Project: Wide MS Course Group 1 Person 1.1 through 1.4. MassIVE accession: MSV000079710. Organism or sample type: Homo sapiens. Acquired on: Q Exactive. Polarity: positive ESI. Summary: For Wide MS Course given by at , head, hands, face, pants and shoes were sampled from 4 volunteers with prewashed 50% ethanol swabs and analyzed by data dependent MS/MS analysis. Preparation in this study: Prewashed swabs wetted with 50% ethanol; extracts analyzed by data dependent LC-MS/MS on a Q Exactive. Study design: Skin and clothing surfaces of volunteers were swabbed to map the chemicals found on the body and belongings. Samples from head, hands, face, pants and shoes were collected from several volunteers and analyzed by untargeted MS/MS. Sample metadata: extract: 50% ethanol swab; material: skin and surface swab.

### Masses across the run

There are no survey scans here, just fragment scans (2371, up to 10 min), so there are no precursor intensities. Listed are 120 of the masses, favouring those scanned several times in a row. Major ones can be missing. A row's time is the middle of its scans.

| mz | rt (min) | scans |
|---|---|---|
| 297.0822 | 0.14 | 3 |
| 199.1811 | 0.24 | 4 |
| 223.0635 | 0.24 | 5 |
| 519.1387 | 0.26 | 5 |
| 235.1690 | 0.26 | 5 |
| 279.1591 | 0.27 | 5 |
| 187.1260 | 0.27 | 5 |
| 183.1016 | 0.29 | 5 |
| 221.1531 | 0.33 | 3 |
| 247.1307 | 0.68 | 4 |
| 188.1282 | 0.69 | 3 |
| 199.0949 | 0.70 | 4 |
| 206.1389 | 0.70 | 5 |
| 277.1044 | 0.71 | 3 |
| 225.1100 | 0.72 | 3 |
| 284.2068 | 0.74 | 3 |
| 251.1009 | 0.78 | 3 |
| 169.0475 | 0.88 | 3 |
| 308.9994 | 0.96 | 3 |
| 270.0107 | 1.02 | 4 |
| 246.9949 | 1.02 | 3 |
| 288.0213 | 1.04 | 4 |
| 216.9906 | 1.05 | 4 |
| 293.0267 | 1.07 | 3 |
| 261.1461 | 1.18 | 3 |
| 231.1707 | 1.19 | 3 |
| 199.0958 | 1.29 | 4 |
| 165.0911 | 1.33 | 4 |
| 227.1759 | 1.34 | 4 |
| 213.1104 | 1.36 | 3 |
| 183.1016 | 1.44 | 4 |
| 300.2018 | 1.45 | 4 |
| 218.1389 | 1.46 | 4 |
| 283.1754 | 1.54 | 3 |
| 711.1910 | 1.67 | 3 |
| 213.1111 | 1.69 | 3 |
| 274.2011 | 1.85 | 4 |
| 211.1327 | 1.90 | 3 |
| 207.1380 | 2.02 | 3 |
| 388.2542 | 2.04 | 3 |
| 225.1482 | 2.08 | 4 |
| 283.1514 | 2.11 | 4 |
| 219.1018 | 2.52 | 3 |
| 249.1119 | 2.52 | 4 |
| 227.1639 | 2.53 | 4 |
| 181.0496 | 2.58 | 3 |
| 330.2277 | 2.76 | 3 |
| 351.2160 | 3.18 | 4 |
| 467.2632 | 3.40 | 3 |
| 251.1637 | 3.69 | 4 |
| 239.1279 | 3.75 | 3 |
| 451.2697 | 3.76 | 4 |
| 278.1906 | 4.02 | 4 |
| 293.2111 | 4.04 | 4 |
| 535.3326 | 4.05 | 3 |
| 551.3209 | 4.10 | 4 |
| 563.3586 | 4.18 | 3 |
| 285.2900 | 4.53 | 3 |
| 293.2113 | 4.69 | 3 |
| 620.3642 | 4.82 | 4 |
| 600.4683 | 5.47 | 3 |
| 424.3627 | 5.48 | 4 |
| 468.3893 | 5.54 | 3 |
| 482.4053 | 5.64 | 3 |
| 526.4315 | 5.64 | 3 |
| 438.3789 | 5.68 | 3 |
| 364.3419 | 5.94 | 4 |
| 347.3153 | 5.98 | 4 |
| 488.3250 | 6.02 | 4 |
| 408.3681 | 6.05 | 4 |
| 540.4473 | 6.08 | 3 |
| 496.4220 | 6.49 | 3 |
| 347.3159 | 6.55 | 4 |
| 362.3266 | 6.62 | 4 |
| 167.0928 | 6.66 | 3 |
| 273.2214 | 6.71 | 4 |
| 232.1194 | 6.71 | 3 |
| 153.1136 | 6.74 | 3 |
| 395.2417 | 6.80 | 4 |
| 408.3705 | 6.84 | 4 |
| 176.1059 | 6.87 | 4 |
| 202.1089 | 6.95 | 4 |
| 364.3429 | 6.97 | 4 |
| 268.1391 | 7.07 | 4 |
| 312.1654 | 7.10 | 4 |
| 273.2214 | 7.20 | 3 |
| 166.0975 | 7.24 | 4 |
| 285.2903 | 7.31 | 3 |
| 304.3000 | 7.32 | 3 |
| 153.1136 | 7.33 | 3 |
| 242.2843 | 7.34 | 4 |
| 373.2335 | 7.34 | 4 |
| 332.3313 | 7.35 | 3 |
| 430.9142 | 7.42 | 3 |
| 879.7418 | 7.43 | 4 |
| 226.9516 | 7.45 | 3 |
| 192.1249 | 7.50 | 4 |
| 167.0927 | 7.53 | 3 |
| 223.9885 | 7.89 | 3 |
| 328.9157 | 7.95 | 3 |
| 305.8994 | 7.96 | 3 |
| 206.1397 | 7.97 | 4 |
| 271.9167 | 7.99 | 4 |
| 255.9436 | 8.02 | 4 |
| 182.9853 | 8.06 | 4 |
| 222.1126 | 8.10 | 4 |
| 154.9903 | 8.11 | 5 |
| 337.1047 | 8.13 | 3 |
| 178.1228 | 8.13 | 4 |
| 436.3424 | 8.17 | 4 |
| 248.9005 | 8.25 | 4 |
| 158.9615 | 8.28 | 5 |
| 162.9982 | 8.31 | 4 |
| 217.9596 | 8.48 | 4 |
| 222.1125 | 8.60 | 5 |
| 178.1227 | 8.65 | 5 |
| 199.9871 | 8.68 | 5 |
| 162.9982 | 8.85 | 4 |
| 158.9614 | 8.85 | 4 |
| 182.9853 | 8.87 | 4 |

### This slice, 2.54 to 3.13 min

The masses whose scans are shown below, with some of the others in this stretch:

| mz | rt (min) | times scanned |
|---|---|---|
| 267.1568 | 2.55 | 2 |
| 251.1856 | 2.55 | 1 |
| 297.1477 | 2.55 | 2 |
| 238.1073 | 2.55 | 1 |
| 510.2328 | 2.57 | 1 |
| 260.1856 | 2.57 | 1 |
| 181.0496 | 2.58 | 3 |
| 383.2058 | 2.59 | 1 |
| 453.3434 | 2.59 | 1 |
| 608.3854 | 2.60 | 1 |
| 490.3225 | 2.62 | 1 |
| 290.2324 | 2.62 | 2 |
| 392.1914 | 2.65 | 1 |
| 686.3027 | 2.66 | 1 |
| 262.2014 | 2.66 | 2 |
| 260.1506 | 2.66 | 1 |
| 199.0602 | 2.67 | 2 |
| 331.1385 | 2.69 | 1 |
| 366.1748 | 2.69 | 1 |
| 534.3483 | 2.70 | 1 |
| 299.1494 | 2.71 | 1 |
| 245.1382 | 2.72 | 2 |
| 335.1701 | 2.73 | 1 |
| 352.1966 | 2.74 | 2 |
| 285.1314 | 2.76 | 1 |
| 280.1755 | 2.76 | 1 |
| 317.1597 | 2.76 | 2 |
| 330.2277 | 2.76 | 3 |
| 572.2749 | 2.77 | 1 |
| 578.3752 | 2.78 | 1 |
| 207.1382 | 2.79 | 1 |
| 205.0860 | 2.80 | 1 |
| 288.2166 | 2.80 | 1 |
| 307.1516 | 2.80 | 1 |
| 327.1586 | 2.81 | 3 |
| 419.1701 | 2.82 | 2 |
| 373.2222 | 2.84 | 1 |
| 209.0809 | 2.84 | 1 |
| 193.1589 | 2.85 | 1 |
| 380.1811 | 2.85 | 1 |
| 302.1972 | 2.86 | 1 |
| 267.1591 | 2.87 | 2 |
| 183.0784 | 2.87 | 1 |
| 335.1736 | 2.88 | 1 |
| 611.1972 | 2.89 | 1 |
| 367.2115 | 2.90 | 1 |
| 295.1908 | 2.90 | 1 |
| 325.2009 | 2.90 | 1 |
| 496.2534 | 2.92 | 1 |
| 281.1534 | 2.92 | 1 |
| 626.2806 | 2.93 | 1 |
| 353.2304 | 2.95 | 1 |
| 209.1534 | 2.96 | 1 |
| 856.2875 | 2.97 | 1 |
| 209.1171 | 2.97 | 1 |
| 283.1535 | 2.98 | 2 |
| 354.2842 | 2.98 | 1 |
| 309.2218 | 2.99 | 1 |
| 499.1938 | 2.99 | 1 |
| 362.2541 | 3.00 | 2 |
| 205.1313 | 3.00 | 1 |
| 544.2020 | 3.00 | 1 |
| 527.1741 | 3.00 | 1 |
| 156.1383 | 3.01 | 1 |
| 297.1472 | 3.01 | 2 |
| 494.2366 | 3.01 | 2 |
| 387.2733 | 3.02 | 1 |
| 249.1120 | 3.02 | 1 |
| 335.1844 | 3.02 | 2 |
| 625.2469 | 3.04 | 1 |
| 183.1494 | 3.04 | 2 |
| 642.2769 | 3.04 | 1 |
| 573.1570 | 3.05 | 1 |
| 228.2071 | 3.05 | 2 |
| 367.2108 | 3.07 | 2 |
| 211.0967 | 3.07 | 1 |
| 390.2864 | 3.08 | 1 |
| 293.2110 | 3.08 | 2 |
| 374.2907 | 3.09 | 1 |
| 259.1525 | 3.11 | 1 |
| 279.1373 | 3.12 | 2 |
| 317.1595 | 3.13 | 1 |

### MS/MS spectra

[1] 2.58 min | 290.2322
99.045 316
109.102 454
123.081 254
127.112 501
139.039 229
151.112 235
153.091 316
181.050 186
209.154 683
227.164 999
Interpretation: Ion C15H32NO4+, likely [M+NH4]+ of C15H28O4; structure open. (p = 0.84).
Peak assignments:
99.045 = C5H7O2+
109.102 = C8H13+
123.081 = C8H11O+
127.112 = C8H15O+
151.112 = C10H15O+
153.091 = C9H13O2+
209.154 = C13H21O2+
227.164 = C13H23O3+

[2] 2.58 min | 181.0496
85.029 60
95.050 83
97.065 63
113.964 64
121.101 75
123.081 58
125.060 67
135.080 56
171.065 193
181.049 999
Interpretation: Ion formula C9H9O4+; adduct and structure open.

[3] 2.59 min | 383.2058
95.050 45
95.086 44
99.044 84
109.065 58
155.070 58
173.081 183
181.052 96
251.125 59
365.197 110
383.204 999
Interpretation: Low-mass fragments fit 173.081 C8H13O4+, 155.070 C8H11O3+, 109.065 C7H9O+, 99.044 C5H7O2+, 95.086 C7H11+, 95.050 C6H7O+.

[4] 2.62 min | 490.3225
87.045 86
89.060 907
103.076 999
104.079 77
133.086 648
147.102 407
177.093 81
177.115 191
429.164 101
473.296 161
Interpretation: [M+NH4]+ of C21H44O11, probably COCCOCCOCCOCCOCCOCCOCCOCCOCCOCCO. (p = 0.74). Likely class: Organooxygen compounds.
Possible structures for C21H44O11 [M+NH4]+ (probability):
COCCOCCOCCOCCOCCOCCOCCOCCOCCOCCO, p=0.74
none of these, p=0.26
Peak assignments:
87.045 = C4H7O2+
89.060 = C4H9O2+
103.076 = C5H11O2+ (piece *CCOCCOC)
133.086 = C6H13O3+
147.102 = C7H15O3+ (piece *CCOCCOCCOC)
177.115 = C11H15NO+•
473.296 = C21H45O11+ (loss of NH3)

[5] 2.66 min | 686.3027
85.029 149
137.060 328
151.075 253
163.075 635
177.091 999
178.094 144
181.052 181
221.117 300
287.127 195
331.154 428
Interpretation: Ion C32H48NO15+, likely [M+NH4]+ of C32H44O15; structure open. (p = 0.96). Likely class: 2-arylbenzofuran flavonoids.
Possible structures for C32H44O15 [M+NH4]+ (probability):
COc1cc(C2Oc3c(OC)cc(CCCO)cc3C2COC2OC(COC3OC(C)C(O)C(O)C3O)C(O)C(O)C2O)ccc1O, p=0.18
COc1cc(C2Oc3c(OC)cc(CCCOC4OC(CO)C(O)C(O)C4O)cc3C2COC2OC(C)C(O)C(O)C2O)ccc1O, p=0.14
COc1cc(C2Oc3c(OC)cc(CCCO)cc3C2COC2OC(CO)C(O)C(O)C2O)ccc1OC1OC(C)C(O)C(O)C1O (in silico), p=0.06
none of these, p=0.62
Peak assignments:
85.029 = C4H5O2+
137.060 = C8H9O2+
151.075 = C9H11O2+
163.075 = C10H11O2+
177.091 = C11H13O2+
181.052 = C12H7NO+•
221.117 = C13H17O3+
287.127 = C17H19O4+
331.154 = C19H23O5+

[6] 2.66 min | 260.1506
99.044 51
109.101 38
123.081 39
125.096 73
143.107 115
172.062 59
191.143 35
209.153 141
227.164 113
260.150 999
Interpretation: Low-mass fragments fit 172.062 C8H6N5+, 143.107 C8H15O2+, 125.096 C8H13O+, 123.081 C8H11O+, 109.101 C8H13+, 99.044 C5H7O2+.

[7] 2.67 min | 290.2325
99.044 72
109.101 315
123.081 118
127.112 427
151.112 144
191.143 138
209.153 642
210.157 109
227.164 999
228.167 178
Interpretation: Ion C15H32NO4+, likely [M+NH4]+ of C15H28O4; structure open. (p = 0.86).
Peak assignments:
99.044 = C5H7O2+
109.101 = C8H13+
123.081 = C8H11O+
127.112 = C8H15O+
151.112 = C10H15O+
191.143 = C13H19O+
209.153 = C13H21O2+
227.164 = C13H23O3+

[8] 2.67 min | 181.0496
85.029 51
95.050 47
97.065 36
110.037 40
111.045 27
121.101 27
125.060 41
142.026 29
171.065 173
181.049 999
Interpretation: Tentatively Syringic acid, COc1cc(C(=O)O)cc(OC)c1O (C9H10O5, [M+H-H2O]+). (p = 0.57).
Possible structures for C9H10O5 [M+H-H2O]+ (probability):
Syringic acid, COc1cc(C(=O)O)cc(OC)c1O, p=0.57
3-Hydroxy-4,5-dimethoxybenzoic acid, COc1cc(C(=O)O)cc(O)c1OC, p=0.04
none of these, p=0.39
Peak assignments:
85.029 = C4H5O2+ (loss of C5H4O2)
95.050 = C6H7O+ (loss of C3H2O3)
97.065 = C6H9O+ (loss of C3O3)
110.037 = C6H6O2+•
111.045 = C6H7O2+ (loss of C3H2O2)
125.060 = C7H9O2+ (loss of C2O2)
142.026 = C6H6O4+•
181.049 = C9H9O4+ (precursor)

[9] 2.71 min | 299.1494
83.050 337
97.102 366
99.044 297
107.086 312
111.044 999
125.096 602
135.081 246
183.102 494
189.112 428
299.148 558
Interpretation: Ion C15H23O6+, likely [M+H]+ of C15H22O6; structure open. A better scan would help confirm this. (p = 0.83).
Possible structures for C15H22O6 [M+H]+ (probability):
Cc1ccc(C2OCC(O)C(C(O)C(O)CO)O2)cc1C, p=0.14
Cc1ccc(C2OC(CO)C(O)C(C(O)CO)O2)cc1C, p=0.07
Cc1ccc(C2OCC(O)C(C(O)C(O)CO)O2)c(C)c1, p=0.05
none of these, p=0.74
Peak assignments:
83.050 = C5H7O+
97.102 = C7H13+
99.044 = C5H7O2+
107.086 = C8H11+
111.044 = C6H7O2+
125.096 = C8H13O+
135.081 = C9H11O+
183.102 = C10H15O3+
189.112 = C9H17O4+
299.148 = C15H23O6+ (precursor)

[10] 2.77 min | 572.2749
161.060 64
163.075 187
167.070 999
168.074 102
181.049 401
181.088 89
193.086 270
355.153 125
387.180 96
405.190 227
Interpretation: Tentative formulas, best first: C33H38N3O6+, score 0.16.

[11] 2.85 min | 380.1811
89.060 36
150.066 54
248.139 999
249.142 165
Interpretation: [M+H]+ of C18H25N3O6, probably CCCCCC(=O)Cc1cnc2ccn(C3OC(CO)C(O)C3O)c(=O)n12. (p = 0.76). Likely class: Pyrimidine nucleosides.
Possible structures for C18H25N3O6 [M+H]+ (probability):
CCCCCC(=O)Cc1cnc2ccn(C3OC(CO)C(O)C3O)c(=O)n12, p=0.76
none of these, p=0.24
Peak assignments:
150.066 = C7H8N3O+
248.139 = C13H18N3O2+ (piece *n1ccc2ncc(CC(=O)CCCCC)n2c1=O)

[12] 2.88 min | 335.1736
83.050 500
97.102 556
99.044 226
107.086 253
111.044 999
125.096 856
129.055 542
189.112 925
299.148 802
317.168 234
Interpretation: Low-mass fragments fit 129.055 C6H9O3+, 125.096 C8H13O+, 111.044 C6H7O2+, 107.086 C8H11+, 99.044 C5H7O2+, 97.102 C7H13+, 83.050 C5H7O+.

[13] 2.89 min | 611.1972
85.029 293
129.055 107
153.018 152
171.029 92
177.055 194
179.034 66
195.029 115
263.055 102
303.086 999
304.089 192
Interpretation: Tentatively Hesperidin, COc1ccc(C2CC(=O)c3c(O)cc(OC4OC(COC5OC(C)C(O)C(O)C5O)C(O)C(O)C4O)cc3O2)cc1O or a related isomer (C28H34O15, [M+H]+). (p = 0.51). Likely class: Flavonoids.
Peak assignments:
85.029 = C4H5O2+
129.055 = C6H9O3+
153.018 = C7H5O4+
171.029 = C7H7O5+
177.055 = C10H9O3+
179.034 = C9H7O4+
195.029 = C9H7O5+
263.055 = C13H11O6+
303.086 = C16H15O6+

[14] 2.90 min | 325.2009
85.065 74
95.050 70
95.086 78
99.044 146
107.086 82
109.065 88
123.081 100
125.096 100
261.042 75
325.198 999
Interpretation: Tentative formulas, best first: C18H29O5+, score 0.79. If C18H29O5+: fragment formulas: 125.096 C8H13O+, 123.081 C8H11O+, 109.065 C7H9O+, 107.086 C8H11+, 99.044 C5H7O2+, 95.086 C7H11+, 95.050 C6H7O+, 85.065 C5H9O+.

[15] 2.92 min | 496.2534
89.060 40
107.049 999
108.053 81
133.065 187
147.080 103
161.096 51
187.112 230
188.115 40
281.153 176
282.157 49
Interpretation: Tentatively OCC1OC(OC(CCc2ccc(O)cc2)CC(O)CCc2ccc(O)cc2)C(O)C(O)C1O or a related isomer (C25H34O9, [M+NH4]+). (p = 0.52).
Peak assignments:
107.049 = C7H7O+
133.065 = C9H9O+
147.080 = C10H11O+
161.096 = C11H13O+
187.112 = C13H15O+

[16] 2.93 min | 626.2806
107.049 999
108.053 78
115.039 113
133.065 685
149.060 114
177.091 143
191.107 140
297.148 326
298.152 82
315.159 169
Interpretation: Ion C30H44NO13+, likely [M+NH4]+ of C30H40O13; structure open. (p = 1.00).
Possible structures for C30H40O13 [M+NH4]+ (probability):
O=C(CCc1ccc(O)cc1)CC(CCc1ccc(O)cc1)OC1OC(CO)C(O)C(O)C1OC1OCC(O)(CO)C1O, p=0.05
O=C(CCc1ccc(O)cc1)CC(CCc1ccc(O)cc1)OC1OC(COC2OC(CO)C(O)C2O)C(O)C(O)C1O, p=0.04
O=C(CCc1ccc(O)cc1)CC(CCc1ccc(O)cc1)OC1OC(COC2OCC(O)(CO)C2O)C(O)C(O)C1O, p=0.04
O=C(CCc1ccc(O)cc1)CC(CCc1ccc(O)cc1)OC1OCC(O)C(OC2OC(CO)C(O)C(O)C2O)C1O, p=0.03
none of these, p=0.84
Peak assignments:
107.049 = C7H7O+
115.039 = C5H7O3+
133.065 = C9H9O+
149.060 = C9H9O2+
177.091 = C11H13O2+
191.107 = C12H15O2+
297.148 = C19H21O3+
315.159 = C19H23O4+

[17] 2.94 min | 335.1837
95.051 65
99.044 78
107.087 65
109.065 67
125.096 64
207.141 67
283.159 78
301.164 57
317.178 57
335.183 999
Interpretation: Ion formula probably C17H28NaO5+. A better scan would help confirm this. (p = 0.65).
Possible structures for C17H28O5 [M+Na]+ (probability):
Arteether, CCOC1OC2OC3(C)CCC4C(C)CCC(C1C)C24OO3, p=0.24
none of these, p=0.76
Peak assignments:
99.044 = C5H7O2+
109.065 = C7H9O+
125.096 = C8H13O+
335.183 = C17H28NaO5+ (precursor)

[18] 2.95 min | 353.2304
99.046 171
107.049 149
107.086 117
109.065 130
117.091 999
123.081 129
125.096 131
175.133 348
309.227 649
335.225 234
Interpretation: Low-mass fragments fit 125.096 C8H13O+, 123.081 C8H11O+, 117.091 C6H13O2+, 109.065 C7H9O+, 107.086 C8H11+, 107.049 C7H7O+.

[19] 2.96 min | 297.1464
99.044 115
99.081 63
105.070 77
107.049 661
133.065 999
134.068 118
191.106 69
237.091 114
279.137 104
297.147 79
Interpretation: Tentative formulas, best first: C12H26O6P+, score 0.86. If right, neutral C12H25O6P, [M+H]+. If C12H26O6P+: fragments: 191.106 C12H15O2+, 133.065 C9H9O+, 107.049 C7H7O+, 105.070 C8H9+, 99.081 C6H11O+, 99.044 C5H7O2+.

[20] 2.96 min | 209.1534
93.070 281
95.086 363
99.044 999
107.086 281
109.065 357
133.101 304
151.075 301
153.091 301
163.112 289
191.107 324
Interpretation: Ion formula C13H21O2+; adduct and structure open. (p = 1.00).
Peak assignments:
93.070 = C7H9+
95.086 = C7H11+
99.044 = C5H7O2+
107.086 = C8H11+
109.065 = C7H9O+
133.101 = C10H13+ (loss of C3H8O2)
151.075 = C9H11O2+ (loss of C4H10)
153.091 = C9H13O2+ (loss of C4H8)
163.112 = C11H15O+ (loss of C2H6O)

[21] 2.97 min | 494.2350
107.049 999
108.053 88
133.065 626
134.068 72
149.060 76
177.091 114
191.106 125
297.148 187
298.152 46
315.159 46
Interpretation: Low-mass fragments fit 107.049 C7H7O+. Tentative formulas, best first: C20H36N3O11+, score 0.09.

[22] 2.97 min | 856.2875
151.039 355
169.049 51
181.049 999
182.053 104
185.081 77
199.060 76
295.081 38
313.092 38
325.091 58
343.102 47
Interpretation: Ion C38H50NO21+, likely [M+NH4]+ of C38H46O21; structure open. (p = 0.98).
Possible structures for C38H46O21 [M+NH4]+ (probability):
COc1cc(C(=O)OCC2OC(Oc3cc(OC)c(OC)c(OC)c3)C(O)C(O)C2O)ccc1OC1OC(COC(=O)c2cc(OC)c(O)c(OC)c2)C(O)C(O)C1O (in silico), p=0.11
none of these, p=0.89
Peak assignments:
151.039 = C8H7O3+
169.049 = C8H9O4+
181.049 = C9H9O4+
185.081 = C9H13O4+
199.060 = C9H11O5+
325.091 = C15H17O8+
343.102 = C15H19O9+

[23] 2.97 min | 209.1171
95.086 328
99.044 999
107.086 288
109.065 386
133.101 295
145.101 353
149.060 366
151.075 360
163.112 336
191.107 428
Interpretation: Ion formula C12H17O3+; adduct and structure open. (p = 1.00).
Peak assignments:
95.086 = C7H11+
99.044 = C5H7O2+
107.086 = C8H11+
109.065 = C7H9O+
133.101 = C10H13+ (loss of C2H4O3)
145.101 = C11H13+ (loss of CH2O2 + H2O)
149.060 = C9H9O2+ (loss of C3H8O)
151.075 = C9H11O2+ (loss of C3H6O)
163.112 = C11H15O+ (loss of CH2O2)
191.107 = C12H15O2+ (loss of H2O)

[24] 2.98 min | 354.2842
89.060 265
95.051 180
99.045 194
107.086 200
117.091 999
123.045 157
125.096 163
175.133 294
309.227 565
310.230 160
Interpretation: Ion C17H40NO6+, likely [M+NH4]+ of C17H36O6; structure open. (p = 0.89).
Possible structures for C17H36O6 [M+NH4]+ (probability):
CCOCC(C)OCC(C)OCC(C)OCC(C)OCC(C)O, p=0.17
CCOC(C)COC(C)COC(C)COC(C)COC(C)CO, p=0.05
none of these, p=0.78
Peak assignments:
89.060 = C4H9O2+
99.045 = C5H7O2+
107.086 = C8H11+
117.091 = C6H13O2+
125.096 = C8H13O+
175.133 = C9H19O3+
309.227 = C15H33O6+ (loss of C2H7N)

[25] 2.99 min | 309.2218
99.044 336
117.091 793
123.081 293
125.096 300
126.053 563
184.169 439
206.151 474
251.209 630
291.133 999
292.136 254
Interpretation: Low-mass fragments fit 125.096 C8H13O+, 123.081 C8H11O+, 117.091 C6H13O2+, 99.044 C5H7O2+.

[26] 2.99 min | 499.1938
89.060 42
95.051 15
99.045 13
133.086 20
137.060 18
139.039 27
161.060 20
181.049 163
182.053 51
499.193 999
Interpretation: Ion C25H32NaO9+, likely [M+Na]+ of C25H32O9; structure open. This ion alone may not settle the call. (p = 0.92).
Peak assignments:
89.060 = C4H9O2+
133.086 = C6H13O3+
137.060 = C8H9O2+
139.039 = C7H7O3+
161.060 = C10H9O2+
181.049 = C9H9O4+
499.193 = C25H32NaO9+ (precursor)

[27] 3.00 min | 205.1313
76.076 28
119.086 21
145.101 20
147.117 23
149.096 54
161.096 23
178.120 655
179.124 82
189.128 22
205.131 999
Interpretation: Ion formula probably C10H18N2NaO+. (p = 0.85).
Peak assignments:
76.076 = C3H10NO+
149.096 = C10H13O+
178.120 = C9H17NNaO+ (loss of HCN)
205.131 = C10H18N2NaO+ (precursor)

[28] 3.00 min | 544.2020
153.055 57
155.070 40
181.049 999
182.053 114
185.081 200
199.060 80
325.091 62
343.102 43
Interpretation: Tentatively COc1cc(C(=O)OCC2OC(Oc3cc(OC)c(OC)c(OC)c3)C(O)C(O)C2O)cc(OC)c1O or a related isomer (C24H30O13, [M+NH4]+). (p = 0.53). Likely class: Tannins.
Possible structures for C24H30O13 [M+NH4]+ (probability):
COc1cc(C(=O)OCC2OC(Oc3cc(OC)c(OC)c(OC)c3)C(O)C(O)C2O)cc(OC)c1O, p=0.38
none of these, p=0.62
Peak assignments:
153.055 = C8H9O3+
155.070 = C8H11O3+
181.049 = C9H9O4+
185.081 = C9H13O4+
199.060 = C9H11O5+
325.091 = C15H17O8+
343.102 = C15H19O9+

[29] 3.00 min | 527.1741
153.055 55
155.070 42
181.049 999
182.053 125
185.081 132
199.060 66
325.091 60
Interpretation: Comes out with scan 28, and together they fit one molecule, C24H30O13, as [M+NH4]+ there and [M+H]+ here. Tentatively COc1cc(C(=O)OCC2OC(Oc3cc(OC)c(OC)c(OC)c3)C(O)C(O)C2O)cc(OC)c1O or a related isomer (C24H30O13, [M+H]+). (p = 0.53). Likely class: Tannins.
Possible structures for C24H30O13 [M+H]+ (probability):
COc1cc(C(=O)OCC2OC(Oc3cc(OC)c(OC)c(OC)c3)C(O)C(O)C2O)cc(OC)c1O, p=0.12
COc1cc(OC)c(OC2OC(COC(=O)c3cc(OC)c(O)c(OC)c3)C(O)C(O)C2O)c(OC)c1 (in silico), p=0.04
none of these, p=0.84
Peak assignments:
153.055 = C8H9O3+
155.070 = C8H11O3+
181.049 = C9H9O4+
185.081 = C9H13O4+
199.060 = C9H11O5+
325.091 = C15H17O8+

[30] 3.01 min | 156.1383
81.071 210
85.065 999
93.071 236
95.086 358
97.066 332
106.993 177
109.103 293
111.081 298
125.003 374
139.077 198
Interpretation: Ion formula C9H18NO+; adduct and structure open.

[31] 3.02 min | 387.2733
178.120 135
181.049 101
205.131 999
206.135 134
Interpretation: Ion formula probably C20H36N4NaO2+. A better scan would help confirm this. (p = 0.83).
Peak assignments:
178.120 = C9H17NNaO+
205.131 = C10H18N2NaO+

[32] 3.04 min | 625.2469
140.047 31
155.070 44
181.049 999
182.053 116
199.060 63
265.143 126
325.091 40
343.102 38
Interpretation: Tentatively COc1cc(C(=O)OCC2OC(OC3CC4(C)COC(C)(C3)C4(O)C=CC(C)=CC(=O)O)C(O)C(O)C2O)cc(OC)c1O or a related isomer (C30H40O14, [M+H]+). (p = 0.64). Likely class: Tannins.
Peak assignments:
155.070 = C8H11O3+
181.049 = C9H9O4+
199.060 = C9H11O5+
265.143 = C15H21O4+
325.091 = C15H17O8+

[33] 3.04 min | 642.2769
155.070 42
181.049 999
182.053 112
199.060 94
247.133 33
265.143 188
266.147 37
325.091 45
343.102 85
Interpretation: Tentatively COc1cc(C(=O)OCC2OC(OC3CC4(C)COC(C)(C3)C4(O)C=CC(C)=CC(=O)O)C(O)C(O)C2O)cc(OC)c1O or a related isomer (C30H40O14, [M+NH4]+). (p = 0.57).
Peak assignments:
155.070 = C8H11O3+
181.049 = C9H9O4+
199.060 = C9H11O5+
265.143 = C15H21O4+
325.091 = C15H17O8+
343.102 = C15H19O9+

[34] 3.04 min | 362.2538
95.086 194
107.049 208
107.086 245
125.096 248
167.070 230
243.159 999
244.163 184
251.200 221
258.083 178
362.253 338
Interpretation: Ion C18H36NO6+, likely [M+NH4]+ of C18H32O6; structure open. A better scan would help confirm this. (p = 0.85).
Peak assignments:
95.086 = C7H11+
107.049 = C7H7O+
107.086 = C8H11+
125.096 = C8H13O+
167.070 = C9H11O3+
243.159 = C13H23O4+
251.200 = C16H27O2+
362.253 = C18H36NO6+ (precursor)

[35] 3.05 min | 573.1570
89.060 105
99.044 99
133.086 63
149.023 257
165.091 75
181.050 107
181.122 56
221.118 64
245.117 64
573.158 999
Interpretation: Low-mass fragments fit 133.086 C6H13O3+, 99.044 C5H7O2+, 89.060 C4H9O2+. Possible markers: 133.086 (polyethylene glycol unit), 89.060 (polyethylene glycol unit).

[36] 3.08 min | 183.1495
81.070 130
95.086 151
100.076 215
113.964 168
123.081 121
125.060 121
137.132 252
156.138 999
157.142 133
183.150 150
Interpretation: Ion C10H19N2O+, likely [M+H]+ of C10H18N2O; structure open. A better scan would help confirm this. (p = 0.74).
Peak assignments:
81.070 = C6H9+
95.086 = C7H11+ (loss of C3H8N2O)
100.076 = C5H10NO+ (loss of C5H9N)
123.081 = C8H11O+ (loss of C2H8N2)
156.138 = C9H18NO+ (loss of HCN)
183.150 = C10H19N2O+ (precursor)

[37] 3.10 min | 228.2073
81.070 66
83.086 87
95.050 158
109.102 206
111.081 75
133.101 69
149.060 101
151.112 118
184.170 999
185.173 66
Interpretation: Ion formula probably C12H26N3O+. A better scan would help confirm this. (p = 0.76).
Peak assignments:
81.070 = C6H9+
83.086 = C6H11+
95.050 = C6H7O+
109.102 = C8H13+
111.081 = C7H11O+
184.170 = C11H22NO+ (loss of CH4N2)

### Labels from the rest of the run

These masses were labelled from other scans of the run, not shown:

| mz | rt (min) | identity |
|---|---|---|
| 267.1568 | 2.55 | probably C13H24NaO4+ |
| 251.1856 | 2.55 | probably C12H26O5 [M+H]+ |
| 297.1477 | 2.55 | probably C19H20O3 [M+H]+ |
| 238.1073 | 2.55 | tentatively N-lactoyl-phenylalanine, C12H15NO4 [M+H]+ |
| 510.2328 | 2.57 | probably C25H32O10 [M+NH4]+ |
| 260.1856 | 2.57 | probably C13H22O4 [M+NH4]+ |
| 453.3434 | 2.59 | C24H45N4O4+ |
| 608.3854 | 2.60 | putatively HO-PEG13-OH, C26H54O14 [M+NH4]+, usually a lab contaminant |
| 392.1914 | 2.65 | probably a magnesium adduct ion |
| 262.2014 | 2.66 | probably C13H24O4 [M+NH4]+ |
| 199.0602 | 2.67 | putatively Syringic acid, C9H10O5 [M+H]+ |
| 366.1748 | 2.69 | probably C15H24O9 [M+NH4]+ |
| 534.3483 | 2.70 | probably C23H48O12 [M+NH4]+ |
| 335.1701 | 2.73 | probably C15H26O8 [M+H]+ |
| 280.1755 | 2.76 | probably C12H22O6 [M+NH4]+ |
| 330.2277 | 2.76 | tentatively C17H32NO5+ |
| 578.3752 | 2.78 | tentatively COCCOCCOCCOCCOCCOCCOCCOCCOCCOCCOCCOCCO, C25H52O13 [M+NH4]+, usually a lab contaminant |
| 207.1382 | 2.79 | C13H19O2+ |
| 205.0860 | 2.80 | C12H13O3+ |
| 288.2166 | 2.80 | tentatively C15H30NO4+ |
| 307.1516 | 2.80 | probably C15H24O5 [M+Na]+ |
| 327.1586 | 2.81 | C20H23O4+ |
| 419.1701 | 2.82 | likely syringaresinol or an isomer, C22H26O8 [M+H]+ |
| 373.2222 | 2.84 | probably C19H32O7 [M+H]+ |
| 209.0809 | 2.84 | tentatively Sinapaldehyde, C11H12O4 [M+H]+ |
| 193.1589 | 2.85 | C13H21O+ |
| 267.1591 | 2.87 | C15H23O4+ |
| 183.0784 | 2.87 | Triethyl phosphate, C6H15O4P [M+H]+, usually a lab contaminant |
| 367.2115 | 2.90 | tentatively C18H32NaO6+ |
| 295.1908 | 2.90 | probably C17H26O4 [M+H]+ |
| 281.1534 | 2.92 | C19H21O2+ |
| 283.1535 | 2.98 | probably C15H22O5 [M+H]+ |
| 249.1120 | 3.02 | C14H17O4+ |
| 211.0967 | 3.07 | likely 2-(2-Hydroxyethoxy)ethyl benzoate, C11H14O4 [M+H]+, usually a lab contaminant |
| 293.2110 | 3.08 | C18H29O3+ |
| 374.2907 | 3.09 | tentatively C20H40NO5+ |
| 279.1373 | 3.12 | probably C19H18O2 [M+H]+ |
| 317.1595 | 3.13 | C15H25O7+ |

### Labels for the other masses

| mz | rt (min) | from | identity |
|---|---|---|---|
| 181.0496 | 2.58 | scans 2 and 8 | tentatively Syringic acid, C9H10O5 [M+H-H2O]+ |
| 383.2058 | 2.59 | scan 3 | unknown |
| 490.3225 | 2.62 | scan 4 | likely COCCOCCOCCOCCOCCOCCOCCOCCOCCOCCO, C21H44O11 [M+NH4]+, usually a lab contaminant |
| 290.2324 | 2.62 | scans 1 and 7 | probably C15H28O4 [M+NH4]+ |
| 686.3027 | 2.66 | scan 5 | probably C32H44O15 [M+NH4]+ |
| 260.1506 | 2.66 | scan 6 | unknown |
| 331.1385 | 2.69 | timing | probably [M+H-H2O]+ of the molecule that gives 366.1748 (C15H24O9) |
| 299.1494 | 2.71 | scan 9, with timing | probably [M+H-2H2O]+ of the molecule that gives 335.1701 (C15H26O8) |
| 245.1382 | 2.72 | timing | probably [M+H-H2O]+ of the molecule that gives 280.1755 (C12H22O6) |
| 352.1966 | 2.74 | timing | probably [M+NH4]+ of the molecule that gives 335.1701 (C15H26O8) |
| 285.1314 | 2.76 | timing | probably [M+Na]+ of the molecule that gives 280.1755 (C12H22O6) |
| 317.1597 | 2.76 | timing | probably [M+H-H2O]+ of the molecule that gives 335.1701 (C15H26O8) |
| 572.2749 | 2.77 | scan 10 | unknown |
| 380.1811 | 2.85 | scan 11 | likely CCCCCC(=O)Cc1cnc2ccn(C3OC(CO)C(O)C3O)c(=O)n12, C18H25N3O6 [M+H]+ |
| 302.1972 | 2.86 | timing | probably [M+NH4]+ of the molecule that gives 307.1516 (C15H24O5) |
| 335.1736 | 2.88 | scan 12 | unknown |
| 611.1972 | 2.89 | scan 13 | tentatively Hesperidin or an isomer, C28H34O15 [M+H]+ |
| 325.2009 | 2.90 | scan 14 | unknown |
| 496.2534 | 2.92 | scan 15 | tentatively OCC1OC(OC(CCc2ccc(O)cc2)CC(O)CCc2ccc(O)cc2)C(O)C(O)C1O or an isomer, C25H34O9 [M+NH4]+ |
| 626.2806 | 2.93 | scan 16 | probably C30H40O13 [M+NH4]+ |
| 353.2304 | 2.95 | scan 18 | unknown |
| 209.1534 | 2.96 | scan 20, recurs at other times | C13H21O2+ (perhaps background, or a peak's tail) |
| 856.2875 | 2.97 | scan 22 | probably C38H46O21 [M+NH4]+ |
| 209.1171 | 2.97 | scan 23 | C12H17O3+ |
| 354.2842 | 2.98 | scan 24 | probably C17H36O6 [M+NH4]+ |
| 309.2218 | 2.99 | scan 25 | unknown |
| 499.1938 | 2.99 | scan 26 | probably C25H32O9 [M+Na]+ |
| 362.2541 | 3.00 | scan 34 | probably C18H32O6 [M+NH4]+ |
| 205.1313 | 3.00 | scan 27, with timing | probably [M+Na]+ of the molecule that gives 183.1494 (C10H18N2O) |
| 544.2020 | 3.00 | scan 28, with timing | probably [M+NH4]+ of the molecule that gives 527.1741 (C24H30O13) |
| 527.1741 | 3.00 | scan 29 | tentatively COc1cc(C(=O)OCC2OC(Oc3cc(OC)c(OC)c(OC)c3)C(O)C(O)C2O)cc(OC)c1O or an isomer, C24H30O13 [M+H]+ |
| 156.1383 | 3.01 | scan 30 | probably C9H18NO+ |
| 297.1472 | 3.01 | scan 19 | unknown |
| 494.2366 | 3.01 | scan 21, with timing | probably [M+NH4]+ of the molecule that gives 499.1938 (C25H32O9) |
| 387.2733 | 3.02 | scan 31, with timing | probably [2M+Na]+ of the molecule that gives 183.1494 (C10H18N2O) |
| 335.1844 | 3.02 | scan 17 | tentatively C17H28NaO5+ |
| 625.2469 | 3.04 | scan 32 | tentatively COc1cc(C(=O)OCC2OC(OC3CC4(C)COC(C)(C3)C4(O)C=CC(C)=CC(=O)O)C(O)C(O)C2O)cc(OC)c1O or an isomer, C30H40O14 [M+H]+ |
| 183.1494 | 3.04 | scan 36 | probably C10H18N2O [M+H]+ |
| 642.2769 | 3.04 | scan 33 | tentatively COc1cc(C(=O)OCC2OC(OC3CC4(C)COC(C)(C3)C4(O)C=CC(C)=CC(=O)O)C(O)C(O)C2O)cc(OC)c1O or an isomer, C30H40O14 [M+NH4]+ |
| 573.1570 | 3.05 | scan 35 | unknown |
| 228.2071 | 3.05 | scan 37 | tentatively C12H26N3O+ |
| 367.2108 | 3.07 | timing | probably [M+Na]+ of the molecule that gives 362.2541 (C18H32O6) |
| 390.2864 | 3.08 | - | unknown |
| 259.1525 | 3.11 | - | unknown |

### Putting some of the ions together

- At 2.69 min, 2 masses probably come from one molecule, C15H24O9: 366.1748 [M+NH4]+ and 331.1385 [M+H-H2O]+.
- At 2.73 min, 4 masses probably come from one molecule, C15H26O8: 335.1701 [M+H]+, 352.1966 [M+NH4]+, 317.1597 [M+H-H2O]+ and 299.1494 [M+H-2H2O]+.
- At 2.76 min, 3 masses probably come from one molecule, C12H22O6: 280.1755 [M+NH4]+, 285.1314 [M+Na]+ and 245.1382 [M+H-H2O]+.
- At 2.80 min, 2 masses probably come from one molecule, C15H24O5: 307.1516 [M+Na]+ and 302.1972 [M+NH4]+.
- At 2.99 min, 2 masses probably come from one molecule, C25H32O9: 499.1938 [M+Na]+ and 494.2366 [M+NH4]+.
- At 3.00 min, 2 masses probably come from one molecule, C18H32O6: 362.2541 [M+NH4]+ and 367.2108 [M+Na]+.
- At 3.00 min, 2 masses probably come from one molecule, tentatively COc1cc(C(=O)OCC2OC(Oc3cc(OC)c(OC)c(OC)c3)C(O)C(O)C2O)cc(OC)c1O or an isomer (C24H30O13): 527.1741 [M+H]+ and 544.2020 [M+NH4]+.
- At 3.04 min, 3 masses probably come from one molecule, C10H18N2O: 183.1494 [M+H]+, 205.1313 [M+Na]+ and 387.2733 [2M+Na]+.